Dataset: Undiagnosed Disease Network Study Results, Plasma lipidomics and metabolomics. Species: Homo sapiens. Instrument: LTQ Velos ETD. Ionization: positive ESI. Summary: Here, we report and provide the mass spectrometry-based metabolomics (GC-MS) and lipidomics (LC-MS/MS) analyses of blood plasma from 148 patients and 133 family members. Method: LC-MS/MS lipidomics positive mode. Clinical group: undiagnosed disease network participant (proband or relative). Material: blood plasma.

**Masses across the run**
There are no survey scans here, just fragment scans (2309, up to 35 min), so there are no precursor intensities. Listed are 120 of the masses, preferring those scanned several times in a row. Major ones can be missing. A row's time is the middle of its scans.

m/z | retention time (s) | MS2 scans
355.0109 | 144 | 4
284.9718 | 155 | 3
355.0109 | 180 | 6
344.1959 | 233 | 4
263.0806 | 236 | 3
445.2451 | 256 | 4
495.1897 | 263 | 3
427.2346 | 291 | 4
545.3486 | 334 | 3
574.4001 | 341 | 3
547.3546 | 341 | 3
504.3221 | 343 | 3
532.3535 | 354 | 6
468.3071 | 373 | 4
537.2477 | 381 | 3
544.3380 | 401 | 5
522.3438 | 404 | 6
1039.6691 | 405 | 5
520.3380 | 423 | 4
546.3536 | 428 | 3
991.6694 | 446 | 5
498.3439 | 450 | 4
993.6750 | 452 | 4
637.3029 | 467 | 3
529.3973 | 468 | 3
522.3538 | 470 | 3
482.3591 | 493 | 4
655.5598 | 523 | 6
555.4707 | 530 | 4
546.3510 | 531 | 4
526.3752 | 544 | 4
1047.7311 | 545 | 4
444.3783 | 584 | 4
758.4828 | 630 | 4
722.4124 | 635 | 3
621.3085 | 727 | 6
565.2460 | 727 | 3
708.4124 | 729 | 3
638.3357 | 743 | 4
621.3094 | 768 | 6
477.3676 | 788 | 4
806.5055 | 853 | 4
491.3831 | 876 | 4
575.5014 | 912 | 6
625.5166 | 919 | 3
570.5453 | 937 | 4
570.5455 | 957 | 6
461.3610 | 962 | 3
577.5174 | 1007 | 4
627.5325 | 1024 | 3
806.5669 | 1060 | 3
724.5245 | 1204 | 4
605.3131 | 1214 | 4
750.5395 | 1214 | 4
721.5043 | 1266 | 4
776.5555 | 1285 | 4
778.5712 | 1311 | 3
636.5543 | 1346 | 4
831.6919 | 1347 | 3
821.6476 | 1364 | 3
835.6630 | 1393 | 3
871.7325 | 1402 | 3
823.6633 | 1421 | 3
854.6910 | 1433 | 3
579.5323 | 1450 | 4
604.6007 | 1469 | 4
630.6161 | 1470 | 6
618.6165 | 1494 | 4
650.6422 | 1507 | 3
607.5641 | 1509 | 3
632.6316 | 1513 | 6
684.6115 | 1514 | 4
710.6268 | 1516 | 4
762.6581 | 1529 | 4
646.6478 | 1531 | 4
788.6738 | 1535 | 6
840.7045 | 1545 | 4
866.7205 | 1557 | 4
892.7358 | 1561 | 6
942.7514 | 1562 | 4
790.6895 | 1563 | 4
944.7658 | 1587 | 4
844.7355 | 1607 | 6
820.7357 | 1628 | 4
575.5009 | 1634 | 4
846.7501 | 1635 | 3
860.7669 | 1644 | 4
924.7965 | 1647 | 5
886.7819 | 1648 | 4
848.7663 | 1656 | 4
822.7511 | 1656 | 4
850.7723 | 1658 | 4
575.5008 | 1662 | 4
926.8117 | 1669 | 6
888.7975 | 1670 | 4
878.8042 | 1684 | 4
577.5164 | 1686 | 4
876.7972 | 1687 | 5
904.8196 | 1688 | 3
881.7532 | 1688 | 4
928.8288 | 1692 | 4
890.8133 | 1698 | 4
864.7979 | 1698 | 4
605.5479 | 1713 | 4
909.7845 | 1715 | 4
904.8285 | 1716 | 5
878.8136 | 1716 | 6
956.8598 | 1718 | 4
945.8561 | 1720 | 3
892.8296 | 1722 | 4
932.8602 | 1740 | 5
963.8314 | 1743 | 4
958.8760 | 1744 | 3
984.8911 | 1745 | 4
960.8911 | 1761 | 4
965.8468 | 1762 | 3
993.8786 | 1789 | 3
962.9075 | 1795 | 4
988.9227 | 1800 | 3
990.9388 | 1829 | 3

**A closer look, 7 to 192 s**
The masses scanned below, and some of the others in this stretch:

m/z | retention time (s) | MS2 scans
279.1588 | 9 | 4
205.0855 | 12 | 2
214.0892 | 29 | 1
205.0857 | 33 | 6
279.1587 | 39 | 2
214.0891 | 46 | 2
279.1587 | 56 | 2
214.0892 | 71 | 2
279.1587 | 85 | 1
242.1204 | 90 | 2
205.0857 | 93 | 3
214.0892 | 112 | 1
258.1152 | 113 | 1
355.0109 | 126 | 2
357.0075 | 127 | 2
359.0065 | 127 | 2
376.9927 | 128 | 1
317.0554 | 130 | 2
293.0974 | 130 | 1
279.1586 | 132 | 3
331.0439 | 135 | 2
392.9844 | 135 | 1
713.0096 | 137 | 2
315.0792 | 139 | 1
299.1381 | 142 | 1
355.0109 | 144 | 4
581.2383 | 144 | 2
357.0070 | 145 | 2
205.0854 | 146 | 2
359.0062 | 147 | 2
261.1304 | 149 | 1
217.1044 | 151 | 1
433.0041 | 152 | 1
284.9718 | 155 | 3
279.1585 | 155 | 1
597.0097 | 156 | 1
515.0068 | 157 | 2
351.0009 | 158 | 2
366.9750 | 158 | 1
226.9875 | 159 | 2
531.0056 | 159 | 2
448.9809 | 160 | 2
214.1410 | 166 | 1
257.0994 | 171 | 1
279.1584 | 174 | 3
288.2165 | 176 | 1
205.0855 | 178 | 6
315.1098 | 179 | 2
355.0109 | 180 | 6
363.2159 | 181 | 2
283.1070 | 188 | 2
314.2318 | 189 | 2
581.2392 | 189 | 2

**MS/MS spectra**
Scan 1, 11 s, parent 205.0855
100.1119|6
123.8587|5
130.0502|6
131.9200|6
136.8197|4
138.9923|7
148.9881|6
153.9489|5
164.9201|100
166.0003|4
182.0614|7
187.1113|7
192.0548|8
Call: Reads as inorganic or metal-containing ion. A better scan would help confirm this. (p = 0.78)

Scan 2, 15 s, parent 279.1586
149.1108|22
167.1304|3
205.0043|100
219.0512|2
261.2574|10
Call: Best ion formula, uncertain: C16H23O4+. A better scan would help confirm this. Much of the strong signal is not assigned to this ion.

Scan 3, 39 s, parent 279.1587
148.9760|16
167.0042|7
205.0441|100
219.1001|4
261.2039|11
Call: Best ion formula, uncertain: C16H23O4+. A better scan would help confirm this. Much of the strong signal is not assigned to this ion.

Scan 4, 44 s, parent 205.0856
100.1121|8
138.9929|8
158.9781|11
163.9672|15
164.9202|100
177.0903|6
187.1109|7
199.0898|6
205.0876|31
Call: Best ion formula, uncertain: C12H13O3+. A better scan would help confirm this.

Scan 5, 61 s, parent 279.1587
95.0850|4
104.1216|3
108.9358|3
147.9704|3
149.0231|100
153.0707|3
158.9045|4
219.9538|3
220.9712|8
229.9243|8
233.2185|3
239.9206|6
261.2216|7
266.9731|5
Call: Ion C16H23O4+, likely [M+H]+ of C16H22O4; structure open. (p = 0.90). Class: Benzene and substituted derivatives. A better scan would help confirm this.
Structure candidates for C16H22O4 [M+H]+, most likely first: Dibutyl phthalate, CCCCOC(=O)c1ccccc1C(=O)OCCCC: 29%; Diisobutyl phthalate, CC(C)COC(=O)c1ccccc1C(=O)OCC(C)C: 9%; MEHP, CCCCC(CC)COC(=O)c1ccccc1C(=O)O: 6%; Octyl hydrogen phthalate, CCCCCCCCOC(=O)c1ccccc1C(=O)O: 4%; something else: 52%
Fragment ions: 95.0850 C7H11+ (loss of C9H12O4); 149.0231 C8H5O3+ (loss of C8H18O)

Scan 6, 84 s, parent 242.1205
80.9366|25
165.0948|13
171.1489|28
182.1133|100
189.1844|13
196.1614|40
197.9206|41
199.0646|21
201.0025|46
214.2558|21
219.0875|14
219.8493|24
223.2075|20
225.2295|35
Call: Best ion formula, uncertain: C12H20NO2S+. A better scan would help confirm this. Much of the strong signal is not assigned to this ion.

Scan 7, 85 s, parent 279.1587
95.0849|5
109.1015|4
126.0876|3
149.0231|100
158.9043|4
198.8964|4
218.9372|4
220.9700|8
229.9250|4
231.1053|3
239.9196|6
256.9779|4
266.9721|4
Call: Ion C16H23O4+, likely [M+H]+ of C16H22O4; structure open. (p = 0.89). Class: Benzene and substituted derivatives.
Fragment ions: 95.0849 C7H11+ (loss of C9H12O4); 109.1015 C8H13+ (loss of C8H10O4); 149.0231 C8H5O3+ (loss of C8H18O)

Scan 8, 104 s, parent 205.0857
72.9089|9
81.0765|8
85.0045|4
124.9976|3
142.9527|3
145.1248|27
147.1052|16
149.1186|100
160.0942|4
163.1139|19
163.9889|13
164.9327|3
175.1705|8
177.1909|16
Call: Reads as inorganic or metal-containing ion. A better scan would help confirm this. (p = 0.78)

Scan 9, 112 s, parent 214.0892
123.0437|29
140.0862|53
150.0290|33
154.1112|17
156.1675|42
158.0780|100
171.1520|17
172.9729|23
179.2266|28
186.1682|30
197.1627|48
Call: Best ion formula, uncertain: C10H16NO2S+. A better scan would help confirm this.

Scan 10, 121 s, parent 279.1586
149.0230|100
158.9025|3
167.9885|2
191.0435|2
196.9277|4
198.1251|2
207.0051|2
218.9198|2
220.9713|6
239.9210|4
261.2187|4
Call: Ion C16H23O4+, likely [M+H]+ of C16H22O4; structure open. (p = 0.89). Class: Benzene and substituted derivatives.
Fragment ions: 149.0230 C8H5O3+ (loss of C8H18O)

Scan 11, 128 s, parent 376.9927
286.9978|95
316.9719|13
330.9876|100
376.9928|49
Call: Mass differences fit CH2O2 to 330.9876, C2H4O2 to 316.9719.

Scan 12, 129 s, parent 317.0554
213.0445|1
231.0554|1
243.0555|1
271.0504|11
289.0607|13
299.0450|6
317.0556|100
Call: Tentative formulas, best first: C13H14N2NaO4S+ 0.55. Top candidate: [M+Na]+ of C13H14N2O4S. Under C13H14N2NaO4S+: fragment formulas: 299.0450 C13H12N2NaO3S+, 289.0607 C12H14N2NaO3S+, 271.0504 C12H12N2NaO2S+, 243.0555 C11H12N2NaOS+, 231.0554 C10H12N2NaOS+. Mass differences fit H2O to 299.0450, CO to 289.0607, CH2O2 to 271.0504.

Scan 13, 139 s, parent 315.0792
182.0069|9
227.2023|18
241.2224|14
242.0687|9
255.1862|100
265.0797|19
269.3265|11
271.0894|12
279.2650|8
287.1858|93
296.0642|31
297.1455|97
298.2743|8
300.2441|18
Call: Best ion formula, uncertain: C10H16N2NaO8+. This ion alone may not settle the call.

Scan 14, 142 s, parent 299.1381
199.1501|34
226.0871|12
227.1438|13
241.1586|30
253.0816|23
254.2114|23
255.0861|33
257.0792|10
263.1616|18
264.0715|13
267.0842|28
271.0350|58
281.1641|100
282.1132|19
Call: Mass differences fit NH3 to 282.1132, HCl to 263.1616.

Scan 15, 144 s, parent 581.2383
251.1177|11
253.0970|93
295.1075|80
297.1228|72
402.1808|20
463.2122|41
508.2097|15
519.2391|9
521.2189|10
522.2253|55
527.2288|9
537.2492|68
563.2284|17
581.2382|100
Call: Ion C33H33N4O6+, likely [M+H]+ of C33H32N4O6; structure open. (p = 0.75). Class: Tetrapyrroles and derivatives.
Fragment ions: 251.1177 C16H15N2O+; 253.0970 C15H13N2O2+; 295.1075 C17H15N2O3+; 297.1228 C17H17N2O3+; 402.1808 C24H24N3O3+ (loss of C9H9NO3); 508.2097 C32H30NO5+ (loss of CH3N3O); 519.2391 C32H31N4O3+ (loss of CH2O3); 527.2288 C30H31N4O5+ (loss of C3H2O); 537.2492 C32H33N4O4+ (loss of CO2); 563.2284 C33H31N4O5+ (loss of H2O); 581.2382 C33H33N4O6+ precursor

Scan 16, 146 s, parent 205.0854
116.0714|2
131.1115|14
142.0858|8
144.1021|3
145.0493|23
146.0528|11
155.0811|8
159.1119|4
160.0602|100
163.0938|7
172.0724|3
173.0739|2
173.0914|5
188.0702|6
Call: The ion is C12H13O3+. A better scan would help confirm this.

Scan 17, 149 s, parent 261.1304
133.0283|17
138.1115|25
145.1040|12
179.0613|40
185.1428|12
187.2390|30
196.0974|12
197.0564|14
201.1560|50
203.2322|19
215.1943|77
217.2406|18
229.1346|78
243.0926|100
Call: The ion is C10H22NaO6+. This ion alone may not settle the call.

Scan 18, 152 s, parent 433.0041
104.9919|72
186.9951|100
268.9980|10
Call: Probably not a sample metabolite as such: salt cluster ion, C10H15O10Na6+. (p = 0.87)

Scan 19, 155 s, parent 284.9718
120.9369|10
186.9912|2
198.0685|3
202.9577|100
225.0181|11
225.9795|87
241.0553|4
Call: Reads as inorganic or metal-containing ion. (p = 0.65)

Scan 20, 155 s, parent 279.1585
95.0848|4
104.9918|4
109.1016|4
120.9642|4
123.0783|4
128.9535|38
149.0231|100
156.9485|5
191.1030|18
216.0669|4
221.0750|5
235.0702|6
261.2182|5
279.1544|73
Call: Ion C16H23O4+, likely [M+H]+ of C16H22O4; structure open. (p = 0.90). Class: Benzene and substituted derivatives. A better scan would help confirm this.
Structure candidates for C16H22O4 [M+H]+, most likely first: Dibutyl phthalate, CCCCOC(=O)c1ccccc1C(=O)OCCCC: 29%; Diisobutyl phthalate, CC(C)COC(=O)c1ccccc1C(=O)OCC(C)C: 9%; MEHP, CCCCC(CC)COC(=O)c1ccccc1C(=O)O: 6%; Octyl hydrogen phthalate, CCCCCCCCOC(=O)c1ccccc1C(=O)O: 4%; something else: 52%
Fragment ions: 109.1016 C8H13+ (loss of C8H10O4); 149.0231 C8H5O3+ (loss of C8H18O)

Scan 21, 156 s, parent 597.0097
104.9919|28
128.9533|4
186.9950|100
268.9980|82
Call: Probably not a sample metabolite as such: salt cluster ion, C14H21O14Na8+. (p = 0.94)

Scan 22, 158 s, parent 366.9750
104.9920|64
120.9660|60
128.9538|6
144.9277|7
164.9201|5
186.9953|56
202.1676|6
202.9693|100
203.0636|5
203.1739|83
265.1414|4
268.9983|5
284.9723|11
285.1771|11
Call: Probably not a sample metabolite as such: salt cluster ion, C8H12O8Na4K+. (p = 0.72)

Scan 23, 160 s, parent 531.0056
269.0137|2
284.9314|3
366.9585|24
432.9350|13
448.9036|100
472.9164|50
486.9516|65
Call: Reads as inorganic or metal-containing ion. (p = 0.80)

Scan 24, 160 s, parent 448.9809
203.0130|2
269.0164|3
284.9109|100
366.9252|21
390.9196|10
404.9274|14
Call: Reads as inorganic or metal-containing ion. (p = 0.65)

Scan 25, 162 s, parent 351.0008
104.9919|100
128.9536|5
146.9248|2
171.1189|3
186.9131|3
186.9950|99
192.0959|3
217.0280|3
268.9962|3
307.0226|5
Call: Probably not a sample metabolite as such: salt cluster ion, C8H12O8Na5+. (p = 0.97)

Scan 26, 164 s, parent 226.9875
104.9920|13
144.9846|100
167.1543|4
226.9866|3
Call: Probably not a sample metabolite as such: salt cluster ion, C4H7O5Na4+. (p = 0.97)

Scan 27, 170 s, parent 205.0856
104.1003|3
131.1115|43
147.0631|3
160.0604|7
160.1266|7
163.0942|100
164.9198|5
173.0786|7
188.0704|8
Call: Best ion formula, uncertain: C12H13O3+. A better scan would help confirm this. Much of the strong signal is not assigned to this ion.

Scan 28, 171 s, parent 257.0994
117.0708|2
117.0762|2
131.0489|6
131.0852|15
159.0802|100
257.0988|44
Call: Best ion formula, uncertain: C16H17OS+. (p = 0.65).
Fragment ions: 131.0489 C9H7O+ (loss of C7H10S); 131.0852 C10H11+ (loss of C6H6OS); 159.0802 C11H11O+ (loss of C5H6S); 257.0988 C16H17OS+ precursor

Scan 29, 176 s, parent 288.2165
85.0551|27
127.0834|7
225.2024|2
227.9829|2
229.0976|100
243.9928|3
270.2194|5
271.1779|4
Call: Best ion formula, uncertain: C15H30NO4+. A better scan would help confirm this. Much of the strong signal is not assigned to this ion.

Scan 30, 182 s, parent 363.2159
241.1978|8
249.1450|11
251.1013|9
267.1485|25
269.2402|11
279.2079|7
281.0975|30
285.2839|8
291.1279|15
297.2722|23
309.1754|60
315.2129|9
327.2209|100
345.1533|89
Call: The ion is C21H31O5+. A better scan would help confirm this. Much of the strong signal is not assigned to this ion.

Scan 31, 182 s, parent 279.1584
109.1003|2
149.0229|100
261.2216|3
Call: [M+H]+ of C16H22O4; a weak lead is Dibutyl phthalate, CCCCOC(=O)c1ccccc1C(=O)OCCCC or something close to it. (p = 0.52). Class: Benzene and substituted derivatives.
Fragment ions: 149.0229 C8H5O3+ (loss of C8H18O)

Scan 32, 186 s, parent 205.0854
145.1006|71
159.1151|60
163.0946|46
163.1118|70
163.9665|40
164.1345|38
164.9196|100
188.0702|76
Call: Best ion formula, uncertain: C12H13O3+. A better scan would help confirm this.

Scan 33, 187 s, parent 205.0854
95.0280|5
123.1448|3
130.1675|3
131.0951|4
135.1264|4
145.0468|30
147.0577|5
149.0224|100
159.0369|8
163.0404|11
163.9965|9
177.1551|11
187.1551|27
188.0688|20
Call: Best ion formula, uncertain: C12H13O3+. A better scan would help confirm this. (p = 0.87).
Fragment ions: 149.0224 C8H5O3+ (loss of C4H8)

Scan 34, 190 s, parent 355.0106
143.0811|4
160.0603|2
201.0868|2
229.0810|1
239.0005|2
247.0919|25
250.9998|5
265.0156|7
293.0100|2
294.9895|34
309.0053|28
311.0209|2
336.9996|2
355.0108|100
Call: Mass differences fit CH2O2 to 309.0053, C2H4O2 to 294.9895. Low-mass fragments fit 143.0811 C6H11N2O2+.

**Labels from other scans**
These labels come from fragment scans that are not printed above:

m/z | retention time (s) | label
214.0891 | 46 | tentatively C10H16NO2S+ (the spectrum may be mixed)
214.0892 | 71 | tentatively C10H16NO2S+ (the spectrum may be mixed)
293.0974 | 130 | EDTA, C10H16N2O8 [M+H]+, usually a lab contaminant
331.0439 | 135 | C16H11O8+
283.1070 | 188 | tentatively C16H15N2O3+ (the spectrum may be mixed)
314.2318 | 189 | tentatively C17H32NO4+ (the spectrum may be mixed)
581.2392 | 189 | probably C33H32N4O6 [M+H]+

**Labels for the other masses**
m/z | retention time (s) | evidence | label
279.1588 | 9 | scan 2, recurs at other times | tentatively C16H23O4+ (the spectrum may be mixed) (perhaps background, or a peak's tail)
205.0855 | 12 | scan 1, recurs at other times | probably an inorganic or metal-containing ion (perhaps background, or a peak's tail)
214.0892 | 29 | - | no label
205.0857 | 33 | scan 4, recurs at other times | tentatively C12H13O3+ (perhaps background, or a peak's tail)
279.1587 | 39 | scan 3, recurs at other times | tentatively C16H23O4+ (the spectrum may be mixed) (perhaps background, or a peak's tail)
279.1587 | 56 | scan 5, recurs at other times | probably C16H22O4 [M+H]+ (perhaps background, or a peak's tail)
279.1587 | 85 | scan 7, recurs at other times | probably C16H22O4 [M+H]+ (perhaps background, or a peak's tail)
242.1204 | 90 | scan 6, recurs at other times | tentatively C12H20NO2S+ (the spectrum may be mixed) (perhaps background, or a peak's tail)
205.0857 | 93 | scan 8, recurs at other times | probably an inorganic or metal-containing ion (perhaps background, or a peak's tail)
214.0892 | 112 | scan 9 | tentatively C10H16NO2S+
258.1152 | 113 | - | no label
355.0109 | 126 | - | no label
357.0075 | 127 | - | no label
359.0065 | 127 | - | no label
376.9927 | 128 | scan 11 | no label
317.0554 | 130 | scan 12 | no label
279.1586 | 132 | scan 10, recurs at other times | probably C16H22O4 [M+H]+ (perhaps background, or a peak's tail)
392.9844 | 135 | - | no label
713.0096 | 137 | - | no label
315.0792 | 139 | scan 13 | tentatively C10H16N2NaO8+
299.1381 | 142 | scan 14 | no label
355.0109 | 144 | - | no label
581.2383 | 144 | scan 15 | probably C33H32N4O6 [M+H]+
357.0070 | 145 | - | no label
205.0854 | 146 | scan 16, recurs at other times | probably C12H13O3+ (perhaps background, or a peak's tail)
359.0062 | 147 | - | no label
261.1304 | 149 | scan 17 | probably C10H22NaO6+
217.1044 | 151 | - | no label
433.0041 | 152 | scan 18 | probably a salt cluster ion
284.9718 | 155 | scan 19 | probably an inorganic or metal-containing ion
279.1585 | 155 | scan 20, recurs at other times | probably C16H22O4 [M+H]+ (perhaps background, or a peak's tail)
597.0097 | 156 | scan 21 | probably a salt cluster ion
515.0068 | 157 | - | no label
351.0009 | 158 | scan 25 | probably a salt cluster ion
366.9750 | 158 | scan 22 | probably a salt cluster ion
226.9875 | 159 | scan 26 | probably a salt cluster ion
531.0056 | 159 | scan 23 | probably an inorganic or metal-containing ion
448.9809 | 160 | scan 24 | probably an inorganic or metal-containing ion
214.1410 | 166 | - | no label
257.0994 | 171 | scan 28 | tentatively C16H17OS+
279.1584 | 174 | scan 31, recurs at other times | tentatively Dibutyl phthalate or an isomer, C16H22O4 [M+H]+, usually a lab contaminant (perhaps background, or a peak's tail)
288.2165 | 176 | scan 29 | tentatively C15H30NO4+ (the spectrum may be mixed)
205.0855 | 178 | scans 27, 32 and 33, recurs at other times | tentatively C12H13O3+ (the spectrum may be mixed) (perhaps background, or a peak's tail)
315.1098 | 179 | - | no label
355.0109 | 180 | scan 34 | no label
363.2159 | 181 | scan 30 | probably C21H31O5+ (the spectrum may be mixed)